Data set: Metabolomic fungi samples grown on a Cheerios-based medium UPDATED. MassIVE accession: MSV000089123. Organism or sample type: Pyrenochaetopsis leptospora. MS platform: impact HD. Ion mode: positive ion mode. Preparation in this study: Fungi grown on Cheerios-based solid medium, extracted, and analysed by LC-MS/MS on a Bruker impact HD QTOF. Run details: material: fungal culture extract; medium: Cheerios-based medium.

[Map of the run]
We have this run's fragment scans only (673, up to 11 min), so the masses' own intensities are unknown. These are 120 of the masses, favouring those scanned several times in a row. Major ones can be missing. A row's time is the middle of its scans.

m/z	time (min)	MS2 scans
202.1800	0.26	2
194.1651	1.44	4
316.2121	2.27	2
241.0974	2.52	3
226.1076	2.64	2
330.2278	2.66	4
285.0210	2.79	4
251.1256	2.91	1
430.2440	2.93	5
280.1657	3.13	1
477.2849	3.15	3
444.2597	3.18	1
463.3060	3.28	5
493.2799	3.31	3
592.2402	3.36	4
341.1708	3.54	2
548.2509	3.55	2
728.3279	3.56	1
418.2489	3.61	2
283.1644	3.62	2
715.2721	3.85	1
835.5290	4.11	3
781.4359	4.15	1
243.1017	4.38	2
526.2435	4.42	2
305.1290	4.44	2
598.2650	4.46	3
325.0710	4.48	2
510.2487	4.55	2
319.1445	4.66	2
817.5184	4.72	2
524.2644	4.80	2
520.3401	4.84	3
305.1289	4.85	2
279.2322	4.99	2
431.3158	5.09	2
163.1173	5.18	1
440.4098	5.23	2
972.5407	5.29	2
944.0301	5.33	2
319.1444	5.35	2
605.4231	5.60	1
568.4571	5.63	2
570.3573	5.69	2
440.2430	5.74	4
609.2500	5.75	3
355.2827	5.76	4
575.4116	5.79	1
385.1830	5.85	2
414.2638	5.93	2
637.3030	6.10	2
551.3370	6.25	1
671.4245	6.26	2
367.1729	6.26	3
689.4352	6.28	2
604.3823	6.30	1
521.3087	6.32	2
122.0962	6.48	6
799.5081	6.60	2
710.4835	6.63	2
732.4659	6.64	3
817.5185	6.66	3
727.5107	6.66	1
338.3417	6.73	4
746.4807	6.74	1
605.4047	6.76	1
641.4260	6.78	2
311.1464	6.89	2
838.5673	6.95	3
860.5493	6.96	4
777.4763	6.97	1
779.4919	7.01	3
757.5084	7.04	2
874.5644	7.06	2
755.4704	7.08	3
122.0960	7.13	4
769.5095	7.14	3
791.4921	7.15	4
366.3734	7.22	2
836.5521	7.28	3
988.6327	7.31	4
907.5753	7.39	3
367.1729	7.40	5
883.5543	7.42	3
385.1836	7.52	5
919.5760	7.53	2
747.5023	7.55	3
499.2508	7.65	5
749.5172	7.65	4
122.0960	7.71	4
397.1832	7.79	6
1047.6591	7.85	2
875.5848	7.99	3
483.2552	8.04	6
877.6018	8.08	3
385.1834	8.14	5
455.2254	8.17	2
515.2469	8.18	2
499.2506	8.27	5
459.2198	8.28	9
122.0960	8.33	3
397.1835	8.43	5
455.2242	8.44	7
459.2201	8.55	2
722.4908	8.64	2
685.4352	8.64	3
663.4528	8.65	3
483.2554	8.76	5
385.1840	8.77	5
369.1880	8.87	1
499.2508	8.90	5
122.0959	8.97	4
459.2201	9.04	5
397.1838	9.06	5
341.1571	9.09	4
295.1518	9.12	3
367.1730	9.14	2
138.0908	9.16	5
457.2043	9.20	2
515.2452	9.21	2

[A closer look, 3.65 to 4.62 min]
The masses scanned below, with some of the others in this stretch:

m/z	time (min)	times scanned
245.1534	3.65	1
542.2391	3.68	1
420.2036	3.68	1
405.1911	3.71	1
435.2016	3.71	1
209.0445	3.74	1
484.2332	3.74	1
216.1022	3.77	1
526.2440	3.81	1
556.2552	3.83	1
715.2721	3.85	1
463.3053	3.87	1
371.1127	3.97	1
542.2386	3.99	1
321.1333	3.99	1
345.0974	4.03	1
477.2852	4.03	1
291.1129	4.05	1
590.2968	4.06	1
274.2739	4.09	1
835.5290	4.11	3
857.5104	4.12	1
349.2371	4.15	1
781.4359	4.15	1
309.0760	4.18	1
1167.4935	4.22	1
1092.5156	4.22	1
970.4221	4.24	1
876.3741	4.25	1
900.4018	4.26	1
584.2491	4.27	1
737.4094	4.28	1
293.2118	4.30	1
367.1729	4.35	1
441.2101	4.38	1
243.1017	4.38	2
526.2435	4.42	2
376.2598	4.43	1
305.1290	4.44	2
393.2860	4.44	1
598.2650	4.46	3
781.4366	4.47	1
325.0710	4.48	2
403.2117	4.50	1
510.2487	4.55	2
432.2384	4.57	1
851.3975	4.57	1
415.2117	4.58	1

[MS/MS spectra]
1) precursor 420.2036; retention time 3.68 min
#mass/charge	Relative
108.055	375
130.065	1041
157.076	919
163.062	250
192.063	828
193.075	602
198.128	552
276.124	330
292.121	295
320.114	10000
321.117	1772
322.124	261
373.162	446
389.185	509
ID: C23H26N5O3+; most likely C23H25N5O3 as [M+H]+. No structure assigned.
Possible structures for C23H25N5O3 [M+H]+ (probability):
  roquefortine F, C=CC(C)(C)C12CC3C(O)=NC(=Cc4c[nH]cn4)C(=O)N3C1N(OC)c1ccccc12: 21%
  Roquefortine I, C=CC(C)(C)C12CC3(OC)C(=O)NC(=Cc4cnc[nH]4)C(=O)N3C1Nc1ccccc12: 17%
  something else: 62%
Peak assignments:
  130.065 = C9H8N+
  157.076 = C10H9N2+
  198.128 = C14H16N+
  320.114 = C17H14N5O2+

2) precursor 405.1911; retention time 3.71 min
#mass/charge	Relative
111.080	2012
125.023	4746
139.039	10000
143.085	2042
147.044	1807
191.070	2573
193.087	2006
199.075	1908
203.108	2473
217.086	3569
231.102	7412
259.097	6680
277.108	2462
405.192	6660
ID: C22H29O7+; most likely C22H28O7 as [M+H]+. No structure assigned.
Possible structures for C22H28O7 [M+H]+ (probability):
  Asteltoxin C, COc1cc(=O)oc(C=CC=CC=CC2OC3OC(C)C(C)(O)C3(C)C2O)c1C: 12%
  something else: 88%
Peak assignments:
  111.080 = C7H11O+
  125.023 = C6H5O3+
  139.039 = C7H7O3+
  143.085 = C11H11+
  147.044 = C9H7O2+
  191.070 = C11H11O3+
  193.087 = C11H13O3+
  199.075 = C13H11O2+
  217.086 = C13H13O3+
  231.102 = C14H15O3+
  259.097 = C15H15O4+
  405.192 = precursor

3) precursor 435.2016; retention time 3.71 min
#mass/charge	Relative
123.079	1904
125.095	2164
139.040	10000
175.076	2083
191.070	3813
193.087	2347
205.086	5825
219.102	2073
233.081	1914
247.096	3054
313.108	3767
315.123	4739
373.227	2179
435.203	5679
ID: C23H31O8+; most likely C23H30O8 as [M+H]+. No structure assigned.
Possible structures for C23H30O8 [M+H]+ (probability):
  Asteltoxin B, CCC1OC2OC(C3OC3C=CC=Cc3oc(=O)cc(OC)c3C)C(O)C2(C)C1(C)O: 16%
  CCC1OC2OC3C(O)C(C=CC=Cc4oc(=O)cc(OC)c4C)OC3C2(C)C1(C)O: 7%
  CCC1OC2(C)C(O)C(C3OC3C=CC=Cc3oc(=O)cc(OC)c3C)OC1(C)C2O (in silico): 7%
  something else: 70%
Peak assignments:
  125.095 = C8H13O+
  139.040 = C7H7O3+
  175.076 = C11H11O2+
  191.070 = C11H11O3+
  205.086 = C12H13O3+
  233.081 = C13H13O4+
  247.096 = C14H15O4+
  315.123 = C18H19O5+
  435.203 = precursor

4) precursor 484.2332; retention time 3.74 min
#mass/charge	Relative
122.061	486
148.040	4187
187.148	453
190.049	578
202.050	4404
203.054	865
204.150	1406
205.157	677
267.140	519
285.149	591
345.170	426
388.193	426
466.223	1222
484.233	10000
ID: C27H34NO7+; most likely C27H33NO7 as [M+H]+. No structure assigned.
Possible structures for C27H33NO7 [M+H]+ (probability):
  13-dehydroxy-1,11-deacetylpyripyropene A, CC(=O)OC1CC2C(C)(CO)C(O)CCC2(C)C2Cc3c(cc(-c4cccnc4)oc3=O)OC12C: 7%
  CC(=O)OC1CCC2(C)C(CC(O)C3(C)Oc4cc(-c5cccnc5)oc(=O)c4C(O)C23)C1(C)C: 7%
  CC(=O)OCC1(C)C(O)CCC2(C)C3C(O)c4c(cc(-c5cccnc5)oc4=O)OC3(C)CCC12 (in silico): 6%
  something else: 80%
Peak assignments:
  122.061 = C7H8NO+
  148.040 = C8H6NO2+
  187.148 = C14H19+
  190.049 = C10H8NO3+
  202.050 = C11H8NO3+
  204.150 = C14H20O+•
  285.149 = C18H21O3+
  345.170 = C20H25O5+
  466.223 = C27H32NO6+ loss of H2O
  484.233 = precursor

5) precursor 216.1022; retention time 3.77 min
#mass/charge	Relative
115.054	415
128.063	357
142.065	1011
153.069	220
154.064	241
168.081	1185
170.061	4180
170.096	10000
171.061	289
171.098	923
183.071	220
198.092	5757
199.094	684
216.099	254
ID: C13H14NO2+; most likely C13H13NO2 as [M+H]+. No structure assigned.
Peak assignments:
  115.054 = C9H7+
  142.065 = C10H8N+ loss of C3H6O2
  168.081 = C12H10N+ loss of CH4O2
  170.061 = C11H8NO+ loss of C2H6O
  170.096 = C12H12N+ loss of CH2O2
  216.099 = precursor

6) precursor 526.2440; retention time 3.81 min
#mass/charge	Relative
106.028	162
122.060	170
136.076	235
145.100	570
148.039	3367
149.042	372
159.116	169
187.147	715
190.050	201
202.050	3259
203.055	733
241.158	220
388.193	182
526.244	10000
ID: C29H36NO8+; most likely C29H35NO8 as [M+H]+. No structure assigned.
Possible structures for C29H35NO8 [M+H]+ (probability):
  CC(=O)OCC1(C)C(OC(C)=O)CCC2(C)C3C(O)c4c(cc(-c5cccnc5)oc4=O)OC3(C)CCC12: 45%
  something else: 55%
Peak assignments:
  106.028 = C6H4NO+
  122.060 = C7H8NO+
  136.076 = C8H10NO+
  148.039 = C8H6NO2+
  187.147 = C14H19+
  190.050 = C10H8NO3+
  202.050 = C11H8NO3+
  241.158 = C17H21O+
  526.244 = precursor

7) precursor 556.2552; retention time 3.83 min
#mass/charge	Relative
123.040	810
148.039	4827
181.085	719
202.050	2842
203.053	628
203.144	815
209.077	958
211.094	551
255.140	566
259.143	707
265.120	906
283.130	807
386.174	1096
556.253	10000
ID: C30H38NO9+; most likely C30H37NO9 as [M+H]+. No structure assigned. A better scan would help confirm this.
Possible structures for C30H37NO9 [M+H]+ (probability):
  CC(=O)OCC1(C)C(C)CCC2(C)C1CC(OC(=O)CO)C1(C)Oc3cc(-c4cccnc4)oc(=O)c3C(O)C21: 7%
  CC(=O)OCC1(C)C(OC(C)=O)CCCCC2C1CC(O)C1(C)Oc3cc(-c4cccnc4)oc(=O)c3C(O)C21: 5%
  CCC(=O)OCC1(C)C(OC(C)=O)CCC2(C)C1CC(O)C1(C)Oc3cc(-c4cccnc4)oc(=O)c3C(O)C21 (in silico): 3%
  something else: 85%
Peak assignments:
  148.039 = C8H6NO2+
  181.085 = C10H13O3+
  202.050 = C11H8NO3+
  556.253 = precursor

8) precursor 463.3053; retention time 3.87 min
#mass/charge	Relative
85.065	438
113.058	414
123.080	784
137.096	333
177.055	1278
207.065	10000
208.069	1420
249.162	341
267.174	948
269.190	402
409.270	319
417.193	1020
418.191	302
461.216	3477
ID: Ion formula probably C27H43O6+.
Peak assignments:
  85.065 = C5H9O+
  177.055 = C10H9O3+
  207.065 = C11H11O4+
  269.190 = C19H25O+

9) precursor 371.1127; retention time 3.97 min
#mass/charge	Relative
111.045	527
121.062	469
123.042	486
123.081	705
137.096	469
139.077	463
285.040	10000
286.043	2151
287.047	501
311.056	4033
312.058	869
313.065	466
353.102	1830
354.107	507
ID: C20H19O7+; most likely C20H18O7 as [M+H]+. No structure assigned.
Possible structures for C20H18O7 [M+H]+ (probability):
  Norsolorinic acid, CCCCCC(=O)c1c(O)cc2c(c1O)C(=O)c1c(O)cc(O)cc1C2=O: 39%
  5'-epi-averufanin, CC1CCCC(c2c(O)cc3c(c2O)C(=O)c2c(O)cc(O)cc2C3=O)O1: 37%
  CC(O)CCC1COc2cc3c(c(O)c21)C(=O)c1c(O)cc(O)cc1C3=O: 4%
  something else: 20%
Peak assignments:
  137.096 = C9H13O+
  285.040 = C15H9O6+ loss of C5H10O
  311.056 = C17H11O6+ loss of C3H8O
  353.102 = C20H17O6+ loss of H2O

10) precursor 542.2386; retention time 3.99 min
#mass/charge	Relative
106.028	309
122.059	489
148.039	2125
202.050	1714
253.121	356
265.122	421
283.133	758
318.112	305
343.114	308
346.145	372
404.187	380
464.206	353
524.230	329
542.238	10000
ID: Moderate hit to 7-deacetylpyripyropene A, CC(=O)OCC1(C)C(OC(C)=O)CCC2(C)C1CC(O)C1(C)Oc3cc(-c4cccnc4)oc(=O)c3C(O)C21; C29H35NO9 as [M+H]+. The formula is firmer than the structure.
Peak assignments:
  106.028 = C6H4NO+
  122.059 = C7H8NO+
  148.039 = C8H6NO2+
  202.050 = C11H8NO3+
  265.122 = C18H17O2+
  283.133 = C18H19O3+
  318.112 = C20H16NO3+
  542.238 = precursor

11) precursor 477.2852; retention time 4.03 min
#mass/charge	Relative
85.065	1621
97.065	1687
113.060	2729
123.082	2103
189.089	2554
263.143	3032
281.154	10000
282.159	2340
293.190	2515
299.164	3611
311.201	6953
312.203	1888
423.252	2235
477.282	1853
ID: Ion formula probably C27H41O7+. This spectrum alone may not be enough to confirm it.

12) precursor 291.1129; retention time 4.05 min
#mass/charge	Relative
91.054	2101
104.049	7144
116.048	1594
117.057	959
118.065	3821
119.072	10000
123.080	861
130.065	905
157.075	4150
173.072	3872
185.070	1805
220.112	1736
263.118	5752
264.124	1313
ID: [M+H]+ of C18H14N2O2; best candidate, uncertain: Piperafizine B, Oc1nc(=Cc2ccccc2)c(O)nc1=Cc1ccccc1.
Possible structures for C18H14N2O2 [M+H]+ (probability):
  Piperafizine B, Oc1nc(=Cc2ccccc2)c(O)nc1=Cc1ccccc1: 61%
  4,5-dibenzylidenediazinane-3,6-dione, O=c1[nH][nH]c(=O)c(=Cc2ccccc2)c1=Cc1ccccc1: 5%
  something else: 34%
Peak assignments:
  91.054 = C7H7+
  104.049 = C7H6N+
  116.048 = C8H6N+
  118.065 = C8H8N+
  119.072 = C8H9N+•
  130.065 = C9H8N+
  157.075 = C10H9N2+
  185.070 = C11H9N2O+
  220.112 = C16H14N+ loss of C2HNO2
  263.118 = C17H15N2O+ loss of CO

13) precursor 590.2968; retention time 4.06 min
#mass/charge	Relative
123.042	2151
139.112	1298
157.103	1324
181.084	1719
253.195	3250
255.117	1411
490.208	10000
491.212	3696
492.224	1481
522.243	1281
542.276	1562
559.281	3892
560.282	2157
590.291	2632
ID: By mass alone: 139.112 C9H15O+.

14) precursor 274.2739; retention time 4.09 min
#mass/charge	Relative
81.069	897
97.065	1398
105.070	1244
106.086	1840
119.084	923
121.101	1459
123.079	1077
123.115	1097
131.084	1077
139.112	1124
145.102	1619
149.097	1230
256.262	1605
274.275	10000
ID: Ion formula probably C16H36NO2+.

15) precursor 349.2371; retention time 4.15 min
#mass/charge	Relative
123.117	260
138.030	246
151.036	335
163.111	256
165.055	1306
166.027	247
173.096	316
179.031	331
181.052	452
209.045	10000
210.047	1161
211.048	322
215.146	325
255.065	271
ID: Ion formula probably C21H33O4+. Much of the strong signal is not assigned to this ion.

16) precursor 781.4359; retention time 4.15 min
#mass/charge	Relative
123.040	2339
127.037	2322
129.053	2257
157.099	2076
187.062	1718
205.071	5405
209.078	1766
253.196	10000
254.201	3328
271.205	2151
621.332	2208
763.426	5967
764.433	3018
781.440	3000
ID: Ion formula probably C41H65O14+. Likely class: Steroids and steroid derivatives.
Peak assignments:
  205.071 = C8H13O6+
  253.196 = C19H25+
  271.205 = C19H27O+
  763.426 = C41H63O13+ loss of H2O
  764.433 = C41H64O13+•
  781.440 = precursor

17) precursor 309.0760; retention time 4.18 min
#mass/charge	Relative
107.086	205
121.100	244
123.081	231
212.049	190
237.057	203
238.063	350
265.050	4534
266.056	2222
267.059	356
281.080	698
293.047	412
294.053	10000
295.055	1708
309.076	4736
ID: Ion formula C18H13O5+; adduct and structure open.
Peak assignments:
  265.050 = C16H9O4+ loss of C2H4O
  266.056 = C16H10O4+•
  281.080 = C17H13O4+ loss of CO
  294.053 = C17H10O5+•
  309.076 = precursor

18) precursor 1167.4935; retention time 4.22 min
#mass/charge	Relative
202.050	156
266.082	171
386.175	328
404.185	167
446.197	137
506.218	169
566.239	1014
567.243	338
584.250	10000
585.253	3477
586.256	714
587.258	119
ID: Ion formula C62H75N2O20+; adduct and structure open. This ion alone may not settle the call. Much of the strong signal is not assigned to this ion.

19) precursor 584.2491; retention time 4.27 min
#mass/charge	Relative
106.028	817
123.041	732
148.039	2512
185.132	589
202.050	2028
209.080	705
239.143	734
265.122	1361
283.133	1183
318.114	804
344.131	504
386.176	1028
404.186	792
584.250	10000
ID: Tentative: Pyripyropene A (C31H37NO10, [M+H]+), CC(=O)OCC1(C)C(OC(C)=O)CCC2(C)C1CC(OC(C)=O)C1(C)Oc3cc(-c4cccnc4)oc(=O)c3C(O)C21, or a close isomer.
Peak assignments:
  106.028 = C6H4NO+
  148.039 = C8H6NO2+
  185.132 = C14H17+
  202.050 = C11H8NO3+
  239.143 = C17H19O+
  265.122 = C18H17O2+
  283.133 = C18H19O3+
  386.176 = C25H24NO3+
  404.186 = C25H26NO4+
  584.250 = precursor

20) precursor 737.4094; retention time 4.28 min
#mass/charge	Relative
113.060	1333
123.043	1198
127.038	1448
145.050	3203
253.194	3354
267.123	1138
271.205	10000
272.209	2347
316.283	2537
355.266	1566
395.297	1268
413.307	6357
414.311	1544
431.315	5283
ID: Ion formula probably C39H61O13+.
Peak assignments:
  113.060 = C6H9O2+
  127.038 = C6H7O3+
  145.050 = C6H9O4+
  253.194 = C19H25+
  267.123 = C14H19O5+
  271.205 = C19H27O+
  431.315 = C27H43O4+

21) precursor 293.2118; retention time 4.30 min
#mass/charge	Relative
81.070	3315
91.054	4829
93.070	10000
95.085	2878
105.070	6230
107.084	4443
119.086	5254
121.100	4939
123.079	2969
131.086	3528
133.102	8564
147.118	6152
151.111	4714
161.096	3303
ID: Ion formula C18H29O3+; adduct and structure open.
Peak assignments:
  81.070 = C6H9+
  91.054 = C7H7+
  93.070 = C7H9+
  95.085 = C7H11+
  105.070 = C8H9+
  107.084 = C8H11+
  119.086 = C9H11+
  121.100 = C9H13+
  131.086 = C10H11+
  133.102 = C10H13+
  151.111 = C10H15O+
  161.096 = C11H13O+

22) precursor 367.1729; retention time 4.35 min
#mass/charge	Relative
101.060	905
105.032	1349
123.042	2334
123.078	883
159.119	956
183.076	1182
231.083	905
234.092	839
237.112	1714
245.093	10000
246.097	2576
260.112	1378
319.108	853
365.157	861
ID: Ion formula probably C17H28NaO7+. A better scan would help confirm this. Much of the strong signal is not assigned to this ion.

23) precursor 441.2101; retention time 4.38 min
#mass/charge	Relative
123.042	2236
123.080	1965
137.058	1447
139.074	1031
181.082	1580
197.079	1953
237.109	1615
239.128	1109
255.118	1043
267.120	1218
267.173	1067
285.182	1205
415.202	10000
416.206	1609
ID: Not annotated.

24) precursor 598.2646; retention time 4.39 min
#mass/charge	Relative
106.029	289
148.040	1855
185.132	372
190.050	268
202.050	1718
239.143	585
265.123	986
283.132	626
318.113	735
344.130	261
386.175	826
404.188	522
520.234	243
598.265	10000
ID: C32H40NO10+; most likely C32H39NO10 as [M+H]+. No structure assigned.
Possible structures for C32H39NO10 [M+H]+ (probability):
  Pyripyropene B, CCC(=O)OCC1(C)C(OC(C)=O)CCC2(C)C1CC(OC(C)=O)C1(C)Oc3cc(-c4cccnc4)oc(=O)c3C(O)C21: 14%
  Pyripyropene D, CCC(=O)OC1CCC2(C)C(CC(OC(C)=O)C3(C)Oc4cc(-c5cccnc5)oc(=O)c4C(O)C23)C1(C)COC(C)=O: 11%
  Pyripyropene C, CCC(=O)OC1CC2C(C)(COC(C)=O)C(OC(C)=O)CCC2(C)C2C(O)c3c(cc(-c4cccnc4)oc3=O)OC12C: 9%
  something else: 66%
Peak assignments:
  106.029 = C6H4NO+
  148.040 = C8H6NO2+
  185.132 = C14H17+
  190.050 = C10H8NO3+
  202.050 = C11H8NO3+
  239.143 = C17H19O+
  265.123 = C18H17O2+
  283.132 = C18H19O3+
  318.113 = C20H16NO3+
  386.175 = C25H24NO3+
  520.234 = C30H34NO7+ loss of C2H6O3
  598.265 = precursor

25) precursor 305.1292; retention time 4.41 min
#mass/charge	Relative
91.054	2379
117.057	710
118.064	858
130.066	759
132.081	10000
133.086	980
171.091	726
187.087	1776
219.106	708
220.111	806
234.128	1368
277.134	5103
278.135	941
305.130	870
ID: Tentatively 3,6-dibenzylidene-1-methylpiperazine-2,5-dione, Cn1c(=Cc2ccccc2)c(O)nc(=Cc2ccccc2)c1=O or a related isomer (C19H16N2O2, [M+H]+).
Possible structures for C19H16N2O2 [M+H]+ (probability):
  3,6-dibenzylidene-1-methylpiperazine-2,5-dione, Cn1c(=Cc2ccccc2)c(O)nc(=Cc2ccccc2)c1=O: 41%
  something else: 59%
Peak assignments:
  91.054 = C7H7+
  130.066 = C9H8N+
  132.081 = C9H10N+
  171.091 = C11H11N2+
  187.087 = C11H11N2O+
  234.128 = C17H16N+ loss of C2HNO2
  277.134 = C18H17N2O+ loss of CO
  305.130 = precursor

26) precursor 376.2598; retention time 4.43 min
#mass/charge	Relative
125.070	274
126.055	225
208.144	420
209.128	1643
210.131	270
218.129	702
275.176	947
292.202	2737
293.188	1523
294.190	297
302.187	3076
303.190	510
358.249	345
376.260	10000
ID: [M+H]+ of C21H33N3O3, probably CC(C)(C)C(=O)Nc1cc(NC(=O)C(C)(C)C)cc(NC(=O)C(C)(C)C)c1.
Possible structures for C21H33N3O3 [M+H]+ (probability):
  CC(C)(C)C(=O)Nc1cc(NC(=O)C(C)(C)C)cc(NC(=O)C(C)(C)C)c1: 71%
  something else: 29%
Peak assignments:
  125.070 = C6H9N2O+
  126.055 = C6H8NO2+
  208.144 = C11H18N3O+
  209.128 = C11H17N2O2+
  218.129 = C12H16N3O+
  275.176 = C16H23N2O2+ (*c1cc(NC(=O)C(C)(C)C)cc(NC(=O)C(C)(C)C)c1)
  292.202 = C16H26N3O2+ (*Nc1cc(NC(=O)C(C)(C)C)cc(NC(=O)C(C)(C)C)c1)
  293.188 = C19H23N3+•
  302.187 = C17H24N3O2+ loss of C4H10O
  358.249 = C21H32N3O2+ loss of H2O
  376.260 = precursor

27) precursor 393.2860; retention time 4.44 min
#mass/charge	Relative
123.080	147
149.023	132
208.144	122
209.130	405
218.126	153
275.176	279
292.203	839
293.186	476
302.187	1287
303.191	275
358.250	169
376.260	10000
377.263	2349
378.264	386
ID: Comes out with scan 26, and together they fit one molecule, C21H33N3O3, as [M+H]+ there and [M+NH4]+ here. [M+NH4]+ of C21H33N3O3; best candidate, uncertain: CC(C)(C)C(=O)Nc1cc(NC(=O)C(C)(C)C)cc(NC(=O)C(C)(C)C)c1.
Possible structures for C21H33N3O3 [M+NH4]+ (probability):
  CC(C)(C)C(=O)Nc1cc(NC(=O)C(C)(C)C)cc(NC(=O)C(C)(C)C)c1: 67%
  N-[3,5-bis(2-methylbutanoylamino)phenyl]-2-methylbutanamide, CCC(C)C(=O)Nc1cc(NC(=O)C(C)CC)cc(NC(=O)C(C)CC)c1: 5%
  something else: 28%
Peak assignments:
  293.186 = C16H25N2O3+
  302.187 = C19H26O3+•
  376.260 = C21H34N3O3+ loss of NH3

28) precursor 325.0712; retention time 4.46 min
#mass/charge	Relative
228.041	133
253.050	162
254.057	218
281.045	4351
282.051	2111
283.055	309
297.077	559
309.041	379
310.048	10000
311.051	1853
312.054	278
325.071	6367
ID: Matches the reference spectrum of Sterigmatocystin. Formula C18H12O6, ion [M+H]+, structure c12cccc(O)c1c(=O)c1c(OC)cc3c(c1o2)C1C=COC1O3. A positional isomer or stereoisomer could give the same spectrum.
Peak assignments:
  253.050 = C15H9O4+ loss of C3H4O2
  281.045 = C16H9O5+ loss of C2H4O
  310.048 = C17H10O6+•
  325.071 = precursor

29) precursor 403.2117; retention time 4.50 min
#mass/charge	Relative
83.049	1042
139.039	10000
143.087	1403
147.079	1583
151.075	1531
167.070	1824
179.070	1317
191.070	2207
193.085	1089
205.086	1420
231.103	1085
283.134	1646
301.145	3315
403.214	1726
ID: C23H31O6+; most likely C23H30O6 as [M+H]+. No structure assigned.
Peak assignments:
  83.049 = C5H7O+
  139.039 = C7H7O3+
  147.079 = C10H11O+
  151.075 = C9H11O2+
  167.070 = C9H11O3+
  179.070 = C10H11O3+
  191.070 = C11H11O3+
  193.085 = C11H13O3+
  205.086 = C12H13O3+
  283.134 = C18H19O3+
  403.214 = precursor

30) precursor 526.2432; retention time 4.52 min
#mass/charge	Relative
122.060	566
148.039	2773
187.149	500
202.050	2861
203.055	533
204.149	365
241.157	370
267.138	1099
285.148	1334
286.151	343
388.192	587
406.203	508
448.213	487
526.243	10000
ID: C29H36NO8+; most likely C29H35NO8 as [M+H]+. No structure assigned.
Possible structures for C29H35NO8 [M+H]+ (probability):
  CC(=O)OCC1(C)C(OC(C)=O)CCC2(C)C3C(O)c4c(cc(-c5cccnc5)oc4=O)OC3(C)CCC12: 35%
  CC1(COC(=O)C2CC2)C(O)CCC2(C)C1CC(O)C1(C)Oc3cc(-c4cccnc4)oc(=O)c3C(O)C21: 7%
  something else: 58%
Peak assignments:
  122.060 = C7H8NO+
  148.039 = C8H6NO2+
  187.149 = C14H19+
  202.050 = C11H8NO3+
  267.138 = C18H19O2+
  285.148 = C18H21O3+
  388.192 = C25H26NO3+
  448.213 = C27H30NO5+ loss of C2H6O3
  526.243 = precursor

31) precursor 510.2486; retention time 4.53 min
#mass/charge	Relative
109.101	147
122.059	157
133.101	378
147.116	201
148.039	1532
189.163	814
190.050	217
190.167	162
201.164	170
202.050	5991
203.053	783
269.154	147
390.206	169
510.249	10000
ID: Ion formula C29H36NO7+; adduct and structure open.
Peak assignments:
  133.101 = C10H13+
  148.039 = C8H6NO2+
  189.163 = C14H21+
  202.050 = C11H8NO3+
  510.249 = precursor

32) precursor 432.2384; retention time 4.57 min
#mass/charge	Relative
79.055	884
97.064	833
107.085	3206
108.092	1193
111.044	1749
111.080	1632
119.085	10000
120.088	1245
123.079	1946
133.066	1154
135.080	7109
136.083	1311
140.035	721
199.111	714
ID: Ion formula C24H34NO6+; adduct and structure open. A better scan would help confirm this.
Peak assignments:
  79.055 = C6H7+
  97.064 = C6H9O+
  107.085 = C8H11+
  111.044 = C6H7O2+
  111.080 = C7H11O+
  119.085 = C9H11+
  135.080 = C9H11O+
  140.035 = C6H6NO3+
  199.111 = C14H15O+

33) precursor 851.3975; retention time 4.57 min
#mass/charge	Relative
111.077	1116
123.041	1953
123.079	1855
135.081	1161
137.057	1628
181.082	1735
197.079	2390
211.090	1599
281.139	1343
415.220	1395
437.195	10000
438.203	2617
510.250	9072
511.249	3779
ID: Ion formula probably C48H60NaO12+. This ion alone may not settle the call.
Peak assignments:
  111.077 = C5H12NaO+
  135.081 = C9H11O+
  137.057 = C6H10NaO2+
  197.079 = C8H14NaO4+
  281.139 = C15H21O5+

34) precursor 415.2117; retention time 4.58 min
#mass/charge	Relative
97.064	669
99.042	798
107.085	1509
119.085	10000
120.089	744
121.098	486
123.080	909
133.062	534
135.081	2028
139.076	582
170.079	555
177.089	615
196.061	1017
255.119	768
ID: C24H31O6+; most likely C24H30O6 as [M+H]+. No structure assigned. A better scan would help confirm this.
Possible structures for C24H32O7 [M+H-H2O]+ (probability):
  COCC(Cc1ccc(OC)c(OC)c1)C(COC)Cc1cc(OC)c2c(c1)OCO2: 12%
  something else: 88%
Peak assignments:
  97.064 = C6H9O+
  107.085 = C8H11+
  119.085 = C9H11+
  139.076 = C8H11O2+

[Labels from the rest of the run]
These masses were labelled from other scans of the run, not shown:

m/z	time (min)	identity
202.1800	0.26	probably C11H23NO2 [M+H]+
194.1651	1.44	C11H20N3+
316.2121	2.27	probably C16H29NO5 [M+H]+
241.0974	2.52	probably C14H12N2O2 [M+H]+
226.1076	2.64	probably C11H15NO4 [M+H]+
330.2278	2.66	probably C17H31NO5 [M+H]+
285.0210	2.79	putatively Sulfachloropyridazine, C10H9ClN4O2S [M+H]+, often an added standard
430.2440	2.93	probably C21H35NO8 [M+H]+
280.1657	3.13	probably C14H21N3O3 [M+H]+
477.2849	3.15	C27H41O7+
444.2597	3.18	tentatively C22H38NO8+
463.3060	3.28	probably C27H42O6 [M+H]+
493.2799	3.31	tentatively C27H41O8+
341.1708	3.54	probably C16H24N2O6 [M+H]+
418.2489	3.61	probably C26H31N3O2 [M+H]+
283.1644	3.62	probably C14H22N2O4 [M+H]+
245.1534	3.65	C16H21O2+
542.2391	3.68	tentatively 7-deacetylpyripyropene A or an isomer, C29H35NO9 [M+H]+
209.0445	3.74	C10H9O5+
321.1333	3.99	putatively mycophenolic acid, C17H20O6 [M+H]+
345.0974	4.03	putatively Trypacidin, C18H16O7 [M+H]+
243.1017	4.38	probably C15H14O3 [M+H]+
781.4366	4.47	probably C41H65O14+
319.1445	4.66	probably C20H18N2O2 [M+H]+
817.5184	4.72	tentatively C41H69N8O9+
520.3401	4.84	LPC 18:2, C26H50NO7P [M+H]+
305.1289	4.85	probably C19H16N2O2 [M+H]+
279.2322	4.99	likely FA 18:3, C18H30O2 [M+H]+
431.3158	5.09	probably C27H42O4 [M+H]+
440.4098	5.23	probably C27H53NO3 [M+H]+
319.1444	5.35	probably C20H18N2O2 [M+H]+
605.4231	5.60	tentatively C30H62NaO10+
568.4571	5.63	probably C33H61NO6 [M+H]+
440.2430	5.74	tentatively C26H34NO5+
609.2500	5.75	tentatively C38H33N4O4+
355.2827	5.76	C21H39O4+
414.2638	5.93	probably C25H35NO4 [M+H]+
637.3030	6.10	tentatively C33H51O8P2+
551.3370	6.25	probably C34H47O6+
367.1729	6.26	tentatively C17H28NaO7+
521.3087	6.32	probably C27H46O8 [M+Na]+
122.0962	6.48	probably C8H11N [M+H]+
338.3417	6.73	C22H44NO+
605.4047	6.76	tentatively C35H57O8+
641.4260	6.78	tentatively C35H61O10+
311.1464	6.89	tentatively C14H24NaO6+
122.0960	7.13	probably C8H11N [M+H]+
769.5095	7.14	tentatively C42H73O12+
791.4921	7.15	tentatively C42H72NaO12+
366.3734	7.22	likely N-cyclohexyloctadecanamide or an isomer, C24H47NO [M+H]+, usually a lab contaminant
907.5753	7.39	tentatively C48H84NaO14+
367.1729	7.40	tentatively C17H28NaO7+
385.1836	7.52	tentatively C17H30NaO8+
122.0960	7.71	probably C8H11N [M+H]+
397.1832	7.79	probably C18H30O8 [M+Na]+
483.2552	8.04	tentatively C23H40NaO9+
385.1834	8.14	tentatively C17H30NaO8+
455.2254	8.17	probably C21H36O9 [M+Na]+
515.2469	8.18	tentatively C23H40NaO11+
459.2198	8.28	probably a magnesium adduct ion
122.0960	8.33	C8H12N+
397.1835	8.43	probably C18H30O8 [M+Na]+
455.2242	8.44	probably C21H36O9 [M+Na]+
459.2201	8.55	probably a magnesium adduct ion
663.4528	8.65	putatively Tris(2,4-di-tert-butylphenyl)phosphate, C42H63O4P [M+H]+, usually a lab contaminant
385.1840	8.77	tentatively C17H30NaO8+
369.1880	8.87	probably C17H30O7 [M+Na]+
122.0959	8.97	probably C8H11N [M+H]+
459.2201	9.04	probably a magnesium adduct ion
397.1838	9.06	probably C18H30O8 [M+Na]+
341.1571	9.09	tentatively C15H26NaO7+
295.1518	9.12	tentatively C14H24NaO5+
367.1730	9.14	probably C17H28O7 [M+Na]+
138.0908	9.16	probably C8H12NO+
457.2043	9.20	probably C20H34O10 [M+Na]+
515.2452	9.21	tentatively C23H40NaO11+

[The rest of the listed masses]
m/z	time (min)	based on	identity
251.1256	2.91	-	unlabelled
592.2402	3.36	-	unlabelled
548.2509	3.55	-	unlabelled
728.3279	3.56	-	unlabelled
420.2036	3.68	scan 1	probably C23H25N5O3 [M+H]+
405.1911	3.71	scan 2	probably C22H28O7 [M+H]+
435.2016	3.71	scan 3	probably C23H30O8 [M+H]+
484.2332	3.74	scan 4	probably C27H33NO7 [M+H]+
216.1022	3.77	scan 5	probably C13H13NO2 [M+H]+
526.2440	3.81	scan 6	probably C29H35NO8 [M+H]+
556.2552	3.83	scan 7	probably C30H37NO9 [M+H]+
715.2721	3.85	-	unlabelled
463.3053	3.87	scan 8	tentatively C27H43O6+
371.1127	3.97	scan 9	probably C20H18O7 [M+H]+
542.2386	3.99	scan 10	tentatively 7-deacetylpyripyropene A or an isomer, C29H35NO9 [M+H]+
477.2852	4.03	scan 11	tentatively C27H41O7+
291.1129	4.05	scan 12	tentatively Piperafizine B, C18H14N2O2 [M+H]+
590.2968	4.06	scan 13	unlabelled
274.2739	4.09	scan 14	tentatively C16H36NO2+
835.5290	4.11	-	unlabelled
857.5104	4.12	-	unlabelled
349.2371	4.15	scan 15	tentatively C21H33O4+ (the spectrum may be mixed)
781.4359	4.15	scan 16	tentatively C41H65O14+
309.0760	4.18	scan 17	C18H13O5+
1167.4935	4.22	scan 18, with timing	probably [2M+H]+ of the molecule that gives 584.2491 (tentatively Pyripyropene A or an isomer)
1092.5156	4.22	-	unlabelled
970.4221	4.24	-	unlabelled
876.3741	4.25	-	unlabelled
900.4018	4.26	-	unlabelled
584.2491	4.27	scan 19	tentatively Pyripyropene A or an isomer, C31H37NO10 [M+H]+
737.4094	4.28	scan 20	tentatively C39H61O13+
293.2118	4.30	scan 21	C18H29O3+
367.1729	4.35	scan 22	tentatively C17H28NaO7+ (the spectrum may be mixed)
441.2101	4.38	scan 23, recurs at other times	unlabelled (perhaps background, or a peak's tail)
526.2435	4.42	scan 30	probably C29H35NO8 [M+H]+
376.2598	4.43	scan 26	likely CC(C)(C)C(=O)Nc1cc(NC(=O)C(C)(C)C)cc(NC(=O)C(C)(C)C)c1, C21H33N3O3 [M+H]+, usually a lab contaminant
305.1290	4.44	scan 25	tentatively 3,6-dibenzylidene-1-methylpiperazine-2,5-dione or an isomer, C19H16N2O2 [M+H]+
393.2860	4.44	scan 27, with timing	probably [M+NH4]+ of the molecule that gives 376.2598 (C21H33N3O3), usually a lab contaminant
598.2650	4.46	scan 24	probably C32H39NO10 [M+H]+
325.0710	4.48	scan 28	putatively Sterigmatocystin, C18H12O6 [M+H]+
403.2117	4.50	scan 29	probably C23H30O6 [M+H]+
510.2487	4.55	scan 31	C29H36NO7+
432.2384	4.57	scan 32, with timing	probably [M+NH4]+ of the molecule that gives 415.2117 (C24H30O6)
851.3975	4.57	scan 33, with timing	probably [2M+Na]+ of the molecule that gives 415.2117 (C24H30O6)
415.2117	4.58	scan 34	probably C24H30O6 [M+H]+
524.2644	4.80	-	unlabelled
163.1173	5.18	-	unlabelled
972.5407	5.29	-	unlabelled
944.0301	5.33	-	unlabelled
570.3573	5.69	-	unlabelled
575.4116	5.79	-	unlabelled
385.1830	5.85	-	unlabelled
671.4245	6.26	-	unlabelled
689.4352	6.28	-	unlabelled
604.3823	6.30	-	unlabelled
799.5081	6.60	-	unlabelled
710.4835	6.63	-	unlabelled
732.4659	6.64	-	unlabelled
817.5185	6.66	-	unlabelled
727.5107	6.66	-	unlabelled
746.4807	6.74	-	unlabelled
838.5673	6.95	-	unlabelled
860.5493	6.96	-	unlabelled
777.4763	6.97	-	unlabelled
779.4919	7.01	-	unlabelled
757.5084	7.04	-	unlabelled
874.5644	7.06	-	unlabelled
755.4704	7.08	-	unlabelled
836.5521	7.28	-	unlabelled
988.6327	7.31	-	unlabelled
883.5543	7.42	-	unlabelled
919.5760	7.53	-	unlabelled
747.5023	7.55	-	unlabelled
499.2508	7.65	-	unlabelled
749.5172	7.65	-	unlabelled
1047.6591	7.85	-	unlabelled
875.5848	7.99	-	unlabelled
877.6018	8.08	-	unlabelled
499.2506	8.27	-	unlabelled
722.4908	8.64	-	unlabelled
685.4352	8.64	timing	probably [M+Na]+ of the molecule that gives 663.4528 (putatively Tris(2,4-di-tert-butylphenyl)phosphate), usually a lab contaminant
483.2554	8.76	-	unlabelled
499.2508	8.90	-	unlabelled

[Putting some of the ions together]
- At 4.27 min, 2 masses probably come from one molecule, tentatively Pyripyropene A or an isomer (C31H37NO10): 584.2491 [M+H]+ and 1167.4935 [2M+H]+.
- At 4.43 min, 2 masses probably come from one molecule, likely CC(C)(C)C(=O)Nc1cc(NC(=O)C(C)(C)C)cc(NC(=O)C(C)(C)C)c1 (C21H33N3O3), usually a lab contaminant: 376.2598 [M+H]+ and 393.2860 [M+NH4]+.
- At 4.58 min, 3 masses probably come from one molecule, C24H30O6: 415.2117 [M+H]+, 432.2384 [M+NH4]+ and 851.3975 [2M+Na]+.
- At 8.65 min, 2 masses probably come from one molecule, putatively Tris(2,4-di-tert-butylphenyl)phosphate (C42H63O4P), usually a lab contaminant: 663.4528 [M+H]+ and 685.4352 [M+Na]+.